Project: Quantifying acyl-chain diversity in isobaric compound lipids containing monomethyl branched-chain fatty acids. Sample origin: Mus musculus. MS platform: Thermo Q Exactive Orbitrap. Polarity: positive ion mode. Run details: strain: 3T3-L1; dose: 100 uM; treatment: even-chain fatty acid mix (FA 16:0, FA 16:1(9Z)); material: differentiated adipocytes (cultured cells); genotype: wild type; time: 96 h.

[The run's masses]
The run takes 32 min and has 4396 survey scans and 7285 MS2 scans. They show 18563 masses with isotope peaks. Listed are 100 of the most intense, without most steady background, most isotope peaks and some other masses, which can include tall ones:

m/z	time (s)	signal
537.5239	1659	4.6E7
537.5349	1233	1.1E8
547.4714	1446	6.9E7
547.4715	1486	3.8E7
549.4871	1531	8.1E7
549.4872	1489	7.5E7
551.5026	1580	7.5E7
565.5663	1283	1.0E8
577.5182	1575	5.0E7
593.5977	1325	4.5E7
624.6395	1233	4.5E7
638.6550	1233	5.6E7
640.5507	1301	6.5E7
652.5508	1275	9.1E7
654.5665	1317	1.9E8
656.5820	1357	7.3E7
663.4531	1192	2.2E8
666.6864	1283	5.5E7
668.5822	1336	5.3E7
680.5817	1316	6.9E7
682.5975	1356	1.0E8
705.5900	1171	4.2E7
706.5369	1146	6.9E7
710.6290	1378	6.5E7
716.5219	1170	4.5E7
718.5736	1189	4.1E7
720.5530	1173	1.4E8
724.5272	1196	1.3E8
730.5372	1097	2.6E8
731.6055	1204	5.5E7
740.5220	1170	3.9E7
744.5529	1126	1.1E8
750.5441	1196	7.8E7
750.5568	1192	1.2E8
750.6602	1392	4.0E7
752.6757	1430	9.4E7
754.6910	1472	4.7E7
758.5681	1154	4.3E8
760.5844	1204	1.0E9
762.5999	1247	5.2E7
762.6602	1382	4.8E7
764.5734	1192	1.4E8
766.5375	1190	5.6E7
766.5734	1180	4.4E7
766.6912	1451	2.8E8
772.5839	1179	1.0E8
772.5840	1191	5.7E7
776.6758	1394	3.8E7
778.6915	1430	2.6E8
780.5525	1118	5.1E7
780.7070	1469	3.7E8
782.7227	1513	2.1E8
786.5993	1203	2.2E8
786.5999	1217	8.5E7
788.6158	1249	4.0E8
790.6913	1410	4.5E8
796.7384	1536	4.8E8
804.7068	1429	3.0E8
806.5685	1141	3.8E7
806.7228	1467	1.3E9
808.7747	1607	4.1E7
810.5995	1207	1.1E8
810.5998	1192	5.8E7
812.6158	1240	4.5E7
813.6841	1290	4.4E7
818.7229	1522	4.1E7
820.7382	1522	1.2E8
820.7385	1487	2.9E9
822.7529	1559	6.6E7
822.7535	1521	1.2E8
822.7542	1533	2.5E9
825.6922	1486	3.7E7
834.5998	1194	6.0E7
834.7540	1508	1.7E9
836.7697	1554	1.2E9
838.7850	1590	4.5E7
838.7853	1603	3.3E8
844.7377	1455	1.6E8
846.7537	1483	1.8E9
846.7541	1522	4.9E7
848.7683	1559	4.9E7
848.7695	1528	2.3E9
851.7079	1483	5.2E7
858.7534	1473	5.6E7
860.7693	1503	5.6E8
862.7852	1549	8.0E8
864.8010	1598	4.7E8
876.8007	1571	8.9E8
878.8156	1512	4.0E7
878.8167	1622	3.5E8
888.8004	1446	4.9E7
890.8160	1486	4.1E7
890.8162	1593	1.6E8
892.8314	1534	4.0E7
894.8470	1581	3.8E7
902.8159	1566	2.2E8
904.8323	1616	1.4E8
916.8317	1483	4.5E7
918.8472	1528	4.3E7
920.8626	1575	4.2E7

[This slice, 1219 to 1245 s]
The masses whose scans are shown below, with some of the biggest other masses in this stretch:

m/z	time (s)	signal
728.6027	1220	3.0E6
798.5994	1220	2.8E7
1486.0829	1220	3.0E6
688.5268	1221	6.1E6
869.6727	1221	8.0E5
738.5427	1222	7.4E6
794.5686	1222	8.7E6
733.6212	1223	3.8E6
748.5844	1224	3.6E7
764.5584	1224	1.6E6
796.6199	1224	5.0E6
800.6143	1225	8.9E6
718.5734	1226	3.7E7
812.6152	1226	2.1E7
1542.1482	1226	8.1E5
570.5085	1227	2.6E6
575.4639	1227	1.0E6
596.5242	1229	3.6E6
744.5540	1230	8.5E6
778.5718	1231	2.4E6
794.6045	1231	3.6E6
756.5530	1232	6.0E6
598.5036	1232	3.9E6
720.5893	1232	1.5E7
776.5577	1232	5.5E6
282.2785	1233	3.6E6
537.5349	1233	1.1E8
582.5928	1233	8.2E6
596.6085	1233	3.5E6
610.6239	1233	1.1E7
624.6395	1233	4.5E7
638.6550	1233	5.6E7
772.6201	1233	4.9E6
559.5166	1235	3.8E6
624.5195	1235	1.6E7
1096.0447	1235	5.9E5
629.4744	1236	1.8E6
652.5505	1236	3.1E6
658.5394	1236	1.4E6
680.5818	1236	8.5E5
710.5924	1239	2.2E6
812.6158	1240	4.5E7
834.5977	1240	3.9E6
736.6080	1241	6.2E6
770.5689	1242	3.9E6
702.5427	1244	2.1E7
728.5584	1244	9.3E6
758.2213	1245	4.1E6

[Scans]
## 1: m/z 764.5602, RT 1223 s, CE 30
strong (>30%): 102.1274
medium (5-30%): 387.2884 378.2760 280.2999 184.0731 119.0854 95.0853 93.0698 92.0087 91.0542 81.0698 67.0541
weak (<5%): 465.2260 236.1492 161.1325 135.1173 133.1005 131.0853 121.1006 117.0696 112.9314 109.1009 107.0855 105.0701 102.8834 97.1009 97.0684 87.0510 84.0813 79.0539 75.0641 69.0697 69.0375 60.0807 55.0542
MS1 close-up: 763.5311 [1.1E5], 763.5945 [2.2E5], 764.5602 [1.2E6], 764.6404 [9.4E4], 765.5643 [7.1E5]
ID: Low-mass fragments fit 119.0854 C9H11+, 102.1274 C6H16N+, 95.0853 C7H11+, 93.0698 C7H9+, 91.0542 C7H7+, 81.0698 C6H9+, 67.0541 C5H7+. No formula scored well. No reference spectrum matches.

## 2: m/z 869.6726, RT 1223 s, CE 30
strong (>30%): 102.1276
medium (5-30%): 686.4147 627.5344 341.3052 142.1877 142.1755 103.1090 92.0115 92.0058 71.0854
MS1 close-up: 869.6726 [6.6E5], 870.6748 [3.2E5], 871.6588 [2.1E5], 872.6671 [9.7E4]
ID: Low-mass fragments fit 102.1276 C6H16N+, 71.0854 C5H11+. No formula scored well. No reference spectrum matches.

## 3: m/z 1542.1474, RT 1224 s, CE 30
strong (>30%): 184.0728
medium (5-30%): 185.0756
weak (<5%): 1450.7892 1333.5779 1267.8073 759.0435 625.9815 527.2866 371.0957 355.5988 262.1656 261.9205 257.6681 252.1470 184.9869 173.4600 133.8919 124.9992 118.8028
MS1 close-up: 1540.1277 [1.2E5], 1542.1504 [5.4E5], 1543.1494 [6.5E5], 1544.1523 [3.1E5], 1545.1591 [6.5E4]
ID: Probably PC 34:1, C42H82NO8P, as [2M+Na]+. This ion alone may not settle the call. (p = 0.80)

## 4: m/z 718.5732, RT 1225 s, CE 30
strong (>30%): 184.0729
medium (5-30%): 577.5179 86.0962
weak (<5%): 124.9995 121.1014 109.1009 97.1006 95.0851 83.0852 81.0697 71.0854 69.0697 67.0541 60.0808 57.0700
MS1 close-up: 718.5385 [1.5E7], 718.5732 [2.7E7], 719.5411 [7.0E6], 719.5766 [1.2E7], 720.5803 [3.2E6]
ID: [M+H]+ of PC O-32:1, C40H80NO7P (rule-based lipid annotation).
Assigned peaks: m/z 86.0962 C5H12N+; m/z 184.0729 C5H15NO4P+; m/z 577.5179 C37H69O4+

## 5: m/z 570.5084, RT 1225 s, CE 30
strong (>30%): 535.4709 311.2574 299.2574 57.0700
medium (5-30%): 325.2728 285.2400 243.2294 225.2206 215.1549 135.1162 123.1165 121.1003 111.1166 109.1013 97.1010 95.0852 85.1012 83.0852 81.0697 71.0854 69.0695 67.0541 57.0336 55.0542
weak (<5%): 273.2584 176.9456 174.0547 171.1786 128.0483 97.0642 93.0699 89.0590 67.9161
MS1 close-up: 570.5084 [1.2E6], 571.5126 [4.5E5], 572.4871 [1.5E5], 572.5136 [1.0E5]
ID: Fragments are those of a diacylglycerol. Mass fits DG 15:0_16:1, C34H64O5, as [M+NH4]+. Double-bond positions are not determined.
Assigned peaks: m/z 55.0542 C4H7+; m/z 57.0336 C3H5O+; m/z 57.0700 C4H9+; m/z 67.0541 C5H7+; m/z 69.0695 C5H9+; m/z 71.0854 C5H11+; m/z 81.0697 C6H9+; m/z 83.0852 C6H11+; m/z 85.1012 C6H13+; m/z 93.0699 C7H9+; m/z 95.0852 C7H11+; m/z 97.0642 C6H9O+; m/z 97.1010 C7H13+; m/z 109.1013 C8H13+; m/z 111.1166 C8H15+; m/z 121.1003 C9H13+; m/z 123.1165 C9H15+; m/z 128.0483 C9H6N+; m/z 135.1162 C10H15+; m/z 225.2206 C15H29O+; m/z 299.2574 C18H35O3+; m/z 311.2574 C19H35O3+; m/z 325.2728 C20H37O3+; m/z 535.4709 C34H63O4+ loss of H2O + NH3

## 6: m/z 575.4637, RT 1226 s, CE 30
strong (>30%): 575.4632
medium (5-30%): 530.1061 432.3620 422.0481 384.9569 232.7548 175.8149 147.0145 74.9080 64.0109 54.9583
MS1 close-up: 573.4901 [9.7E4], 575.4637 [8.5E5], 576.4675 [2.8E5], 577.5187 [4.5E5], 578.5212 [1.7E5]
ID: Appears at about the same time as scan 5, and the two masses fit one molecule, C34H64O5, as [M+NH4]+ there and [M+Na]+ here. The ion is then C34H64NaO5+.

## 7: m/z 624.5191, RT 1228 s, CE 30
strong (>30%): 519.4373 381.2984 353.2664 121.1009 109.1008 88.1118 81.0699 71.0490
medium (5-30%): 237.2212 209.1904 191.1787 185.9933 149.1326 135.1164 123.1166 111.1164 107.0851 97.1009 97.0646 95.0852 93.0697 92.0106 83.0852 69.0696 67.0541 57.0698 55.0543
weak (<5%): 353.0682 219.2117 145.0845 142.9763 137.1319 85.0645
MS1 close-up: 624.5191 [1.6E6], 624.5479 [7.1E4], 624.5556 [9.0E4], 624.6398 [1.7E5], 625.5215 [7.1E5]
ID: Ion formula C37H70NO6+; adduct and structure open. (p = 0.97). Likely class: Glycerolipids.
Assigned peaks: m/z 55.0543 C4H7+; m/z 57.0698 C4H9+; m/z 67.0541 C5H7+; m/z 69.0696 C5H9+; m/z 71.0490 C4H7O+; m/z 81.0699 C6H9+; m/z 83.0852 C6H11+; m/z 85.0645 C5H9O+; m/z 93.0697 C7H9+; m/z 95.0852 C7H11+; m/z 97.0646 C6H9O+; m/z 97.1009 C7H13+; m/z 107.0851 C8H11+; m/z 109.1008 C8H13+; m/z 111.1164 C8H15+; m/z 121.1009 C9H13+; m/z 123.1166 C9H15+; m/z 135.1164 C10H15+; m/z 137.1319 C10H17+; m/z 149.1326 C11H17+; m/z 191.1787 C14H23+; m/z 209.1904 C14H25O+; m/z 237.2212 C16H29O+; m/z 381.2984 C23H41O4+

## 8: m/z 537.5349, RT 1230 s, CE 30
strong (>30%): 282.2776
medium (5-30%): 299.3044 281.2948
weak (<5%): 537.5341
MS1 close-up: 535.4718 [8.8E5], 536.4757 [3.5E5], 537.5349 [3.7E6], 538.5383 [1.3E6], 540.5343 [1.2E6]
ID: Tentatively N-[2-(hexadecanoylamino)ethyl]hexadecanamide, CCCCCCCCCCCCCCCC(=O)NCCNC(=O)CCCCCCCCCCCCCCC or a related isomer (C34H68N2O2, [M+H]+). (p = 0.58). Likely class: Fatty Acyls.
Assigned peaks: m/z 281.2948 C18H37N2+; m/z 282.2776 C18H36NO+; m/z 299.3044 C18H39N2O+; m/z 537.5341 C34H69N2O2+ precursor

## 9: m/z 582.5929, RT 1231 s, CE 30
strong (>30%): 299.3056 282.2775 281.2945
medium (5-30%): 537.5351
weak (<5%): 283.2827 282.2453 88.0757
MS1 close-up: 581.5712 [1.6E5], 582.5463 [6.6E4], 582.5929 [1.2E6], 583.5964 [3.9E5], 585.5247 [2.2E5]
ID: Tentatively N-[2-(hexadecanoylamino)ethyl]octadecanamide, CCCCCCCCCCCCCCCCCC(=O)NCCNC(=O)CCCCCCCCCCCCCCC or a related isomer (C36H72N2O2, [M+NH4]+). (p = 0.65).
Assigned peaks: m/z 281.2945 C18H37N2+; m/z 282.2775 C18H36NO+; m/z 299.3056 C18H39N2O+; m/z 537.5351 C34H69N2O2+ loss of C2H7N

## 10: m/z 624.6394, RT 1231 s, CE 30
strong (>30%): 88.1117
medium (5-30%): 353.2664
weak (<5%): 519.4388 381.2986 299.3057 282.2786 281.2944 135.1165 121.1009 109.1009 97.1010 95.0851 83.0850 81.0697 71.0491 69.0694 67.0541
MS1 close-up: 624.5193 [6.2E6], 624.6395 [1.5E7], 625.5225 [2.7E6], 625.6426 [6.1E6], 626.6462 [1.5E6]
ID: Low-mass fragments fit 88.1117 C5H14N+. Formula candidates: C39H82N3O2+ 0.40. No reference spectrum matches.

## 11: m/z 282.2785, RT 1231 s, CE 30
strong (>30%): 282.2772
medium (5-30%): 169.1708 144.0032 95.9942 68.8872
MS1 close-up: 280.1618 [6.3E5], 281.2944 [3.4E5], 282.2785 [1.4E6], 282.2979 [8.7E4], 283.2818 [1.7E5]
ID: Appears at about the same time as scan 8, which has this ion among its fragments, so it may be a piece formed before the scan. Going by this scan only: Tentative composition C18H36NO+. May be an in-source fragment.

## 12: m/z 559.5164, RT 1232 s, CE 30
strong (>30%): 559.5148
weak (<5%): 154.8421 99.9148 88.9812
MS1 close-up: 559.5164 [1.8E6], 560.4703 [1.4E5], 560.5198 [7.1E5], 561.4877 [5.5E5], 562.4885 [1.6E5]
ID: Appears at about the same time as scan 8, and together they fit one molecule, C34H68N2O2, as [M+H]+ there and [M+Na]+ here. That would make the ion C34H68N2NaO2+.

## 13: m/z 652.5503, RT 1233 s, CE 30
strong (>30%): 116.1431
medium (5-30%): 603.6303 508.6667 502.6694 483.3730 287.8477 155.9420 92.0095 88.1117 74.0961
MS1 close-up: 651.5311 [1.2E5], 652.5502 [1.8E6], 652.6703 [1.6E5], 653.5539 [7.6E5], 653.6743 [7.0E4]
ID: Tentative composition C39H74NO6+. (p = 0.66)

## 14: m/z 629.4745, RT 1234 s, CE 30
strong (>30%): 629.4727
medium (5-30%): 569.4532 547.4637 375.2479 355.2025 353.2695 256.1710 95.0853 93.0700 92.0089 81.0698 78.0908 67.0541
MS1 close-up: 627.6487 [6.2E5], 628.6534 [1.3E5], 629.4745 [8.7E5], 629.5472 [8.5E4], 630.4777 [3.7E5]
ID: Tentative composition C37H66NaO6+. This spectrum alone may not be enough to confirm it.

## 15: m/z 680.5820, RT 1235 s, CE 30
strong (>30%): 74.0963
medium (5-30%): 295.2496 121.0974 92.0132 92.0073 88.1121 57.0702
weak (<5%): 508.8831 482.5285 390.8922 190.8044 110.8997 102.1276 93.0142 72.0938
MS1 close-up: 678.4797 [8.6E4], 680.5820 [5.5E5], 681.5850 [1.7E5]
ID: Formula candidates: C41H78NO6+ 0.86. Assuming C41H78NO6+: fragment formulas: 482.5285 C32H68NO+, 57.0702 C4H9+. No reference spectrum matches.

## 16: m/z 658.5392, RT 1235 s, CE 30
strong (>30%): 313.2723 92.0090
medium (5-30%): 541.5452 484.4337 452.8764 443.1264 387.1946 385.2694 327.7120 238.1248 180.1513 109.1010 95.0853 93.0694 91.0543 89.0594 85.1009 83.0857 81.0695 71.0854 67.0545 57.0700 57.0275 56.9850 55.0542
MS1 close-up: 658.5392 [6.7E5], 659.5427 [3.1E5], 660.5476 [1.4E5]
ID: Tentative composition C41H72NO5+.
Assigned peaks: m/z 55.0542 C4H7+; m/z 57.0700 C4H9+; m/z 67.0545 C5H7+; m/z 71.0854 C5H11+; m/z 81.0695 C6H9+; m/z 83.0857 C6H11+; m/z 85.1009 C6H13+; m/z 91.0543 C7H7+; m/z 93.0694 C7H9+; m/z 95.0853 C7H11+; m/z 109.1010 C8H13+; m/z 313.2723 C19H37O3+; m/z 484.4337 C29H58NO4+

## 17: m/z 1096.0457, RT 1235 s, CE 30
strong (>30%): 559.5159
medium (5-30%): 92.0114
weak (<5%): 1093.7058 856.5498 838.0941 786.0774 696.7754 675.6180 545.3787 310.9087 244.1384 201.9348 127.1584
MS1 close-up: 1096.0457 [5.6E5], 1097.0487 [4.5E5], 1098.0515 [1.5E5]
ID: Elutes with scan 8, and the two masses fit one molecule, C34H68N2O2, as [M+H]+ there and [2M+Na]+ here. That would make the ion C68H136N4NaO4+.

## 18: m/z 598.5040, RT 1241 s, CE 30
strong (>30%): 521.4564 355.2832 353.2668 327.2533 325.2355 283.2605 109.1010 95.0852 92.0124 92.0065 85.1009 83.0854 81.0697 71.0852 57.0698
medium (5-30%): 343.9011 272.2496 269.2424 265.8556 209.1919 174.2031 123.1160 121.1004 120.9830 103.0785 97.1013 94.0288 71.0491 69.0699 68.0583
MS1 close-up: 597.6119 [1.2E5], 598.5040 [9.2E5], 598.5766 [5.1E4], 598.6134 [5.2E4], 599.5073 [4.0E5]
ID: Ion formula C35H68NO6+; adduct and structure open. (p = 0.91). Likely class: Glycerolipids.
Assigned peaks: m/z 57.0698 C4H9+; m/z 69.0699 C5H9+; m/z 71.0491 C4H7O+; m/z 71.0852 C5H11+; m/z 81.0697 C6H9+; m/z 83.0854 C6H11+; m/z 85.1009 C6H13+; m/z 95.0852 C7H11+; m/z 97.1013 C7H13+; m/z 109.1010 C8H13+; m/z 121.1004 C9H13+; m/z 123.1160 C9H15+; m/z 272.2496 C20H32+•; m/z 325.2355 C19H33O4+; m/z 353.2668 C21H37O4+; m/z 355.2832 C21H39O4+; m/z 521.4564 C33H61O4+ loss of C2H7NO2

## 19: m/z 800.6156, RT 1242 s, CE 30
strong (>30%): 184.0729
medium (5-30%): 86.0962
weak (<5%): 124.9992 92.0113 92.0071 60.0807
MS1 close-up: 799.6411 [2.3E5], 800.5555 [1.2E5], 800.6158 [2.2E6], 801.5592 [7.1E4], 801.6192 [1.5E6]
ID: Ion formula C45H87NO8P+; adduct and structure open. (p = 1.00). Likely class: Glycerophospholipids.
Assigned peaks: m/z 86.0962 C5H12N+; m/z 184.0729 C5H15NO4P+

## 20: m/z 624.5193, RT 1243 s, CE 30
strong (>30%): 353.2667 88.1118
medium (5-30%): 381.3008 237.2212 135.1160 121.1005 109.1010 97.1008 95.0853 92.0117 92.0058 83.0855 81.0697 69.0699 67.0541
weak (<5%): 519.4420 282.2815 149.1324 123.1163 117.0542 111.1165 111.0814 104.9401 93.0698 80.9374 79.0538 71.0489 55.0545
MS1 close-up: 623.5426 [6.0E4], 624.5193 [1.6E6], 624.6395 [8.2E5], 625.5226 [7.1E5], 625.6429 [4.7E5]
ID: Ion formula C37H70NO6+; adduct and structure open. (p = 0.93). Likely class: Glycerolipids.
Assigned peaks: m/z 67.0541 C5H7+; m/z 69.0699 C5H9+; m/z 81.0697 C6H9+; m/z 83.0855 C6H11+; m/z 93.0698 C7H9+; m/z 95.0853 C7H11+; m/z 97.1008 C7H13+; m/z 109.1010 C8H13+; m/z 121.1005 C9H13+; m/z 123.1163 C9H15+; m/z 135.1160 C10H15+; m/z 237.2212 C16H29O+; m/z 353.2667 C21H37O4+

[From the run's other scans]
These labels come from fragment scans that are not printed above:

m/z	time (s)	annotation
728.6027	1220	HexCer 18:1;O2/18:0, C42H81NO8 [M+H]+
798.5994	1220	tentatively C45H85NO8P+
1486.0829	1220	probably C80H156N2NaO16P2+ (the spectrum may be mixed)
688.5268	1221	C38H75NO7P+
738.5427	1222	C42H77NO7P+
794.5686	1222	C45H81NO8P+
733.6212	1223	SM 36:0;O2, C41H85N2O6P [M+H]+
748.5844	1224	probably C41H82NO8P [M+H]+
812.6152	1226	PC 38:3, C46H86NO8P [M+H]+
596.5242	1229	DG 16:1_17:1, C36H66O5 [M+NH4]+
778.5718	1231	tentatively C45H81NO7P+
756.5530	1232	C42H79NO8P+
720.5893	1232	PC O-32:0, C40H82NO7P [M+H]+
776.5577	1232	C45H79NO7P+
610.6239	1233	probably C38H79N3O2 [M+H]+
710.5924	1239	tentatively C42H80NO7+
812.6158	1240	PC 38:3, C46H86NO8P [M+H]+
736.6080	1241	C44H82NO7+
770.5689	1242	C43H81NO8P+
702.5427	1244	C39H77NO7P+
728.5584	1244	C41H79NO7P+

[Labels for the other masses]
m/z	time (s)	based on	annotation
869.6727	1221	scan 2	not assigned
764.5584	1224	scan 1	not assigned
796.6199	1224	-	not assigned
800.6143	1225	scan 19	C45H87NO8P+
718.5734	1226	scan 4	PC O-32:1, C40H80NO7P [M+H]+
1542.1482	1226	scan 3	likely PC 34:1, C42H82NO8P [2M+Na]+
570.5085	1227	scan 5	DG 15:0_16:1, C34H64O5 [M+NH4]+
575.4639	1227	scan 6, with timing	probably [M+Na]+ of the molecule that gives 570.5085 (DG 15:0_16:1)
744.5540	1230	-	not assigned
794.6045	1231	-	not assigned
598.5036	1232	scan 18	C35H68NO6+
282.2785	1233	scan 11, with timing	C18H36NO+, probably an in-source fragment of the molecule that gives 537.5349 (tentatively N-[2-(hexadecanoylamino)ethyl]hexadecanamide or an isomer), usually a lab contaminant
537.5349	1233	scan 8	tentatively N-[2-(hexadecanoylamino)ethyl]hexadecanamide or an isomer, C34H68N2O2 [M+H]+, usually a lab contaminant
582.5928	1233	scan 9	tentatively N-[2-(hexadecanoylamino)ethyl]octadecanamide or an isomer, C36H72N2O2 [M+NH4]+, usually a lab contaminant
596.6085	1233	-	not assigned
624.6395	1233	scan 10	not assigned
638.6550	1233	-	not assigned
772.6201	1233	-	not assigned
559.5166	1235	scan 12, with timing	probably [M+Na]+ of the molecule that gives 537.5349 (tentatively N-[2-(hexadecanoylamino)ethyl]hexadecanamide or an isomer), usually a lab contaminant
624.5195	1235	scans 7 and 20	C37H70NO6+
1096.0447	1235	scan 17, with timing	probably [2M+Na]+ of the molecule that gives 537.5349 (tentatively N-[2-(hexadecanoylamino)ethyl]hexadecanamide or an isomer), usually a lab contaminant
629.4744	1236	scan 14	tentatively C37H66NaO6+
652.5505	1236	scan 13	tentatively C39H74NO6+
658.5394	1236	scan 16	tentatively C41H72NO5+
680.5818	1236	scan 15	not assigned
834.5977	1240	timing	probably [M+Na]+ of the molecule that gives 812.6158 (PC 38:3)
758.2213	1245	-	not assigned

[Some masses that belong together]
- At 1227 s, 2 masses probably come from one molecule, DG 15:0_16:1 (C34H64O5): 570.5085 [M+NH4]+ and 575.4639 [M+Na]+.
- At 1233 s, 4 masses probably come from one molecule, tentatively N-[2-(hexadecanoylamino)ethyl]hexadecanamide or an isomer (C34H68N2O2), usually a lab contaminant: 537.5349 [M+H]+, 559.5166 [M+Na]+, 1096.0447 [2M+Na]+ and 282.2785 fragment.
- At 1240 s, 2 masses probably come from one molecule, PC 38:3 (C46H86NO8P): 812.6158 [M+H]+ and 834.5977 [M+Na]+.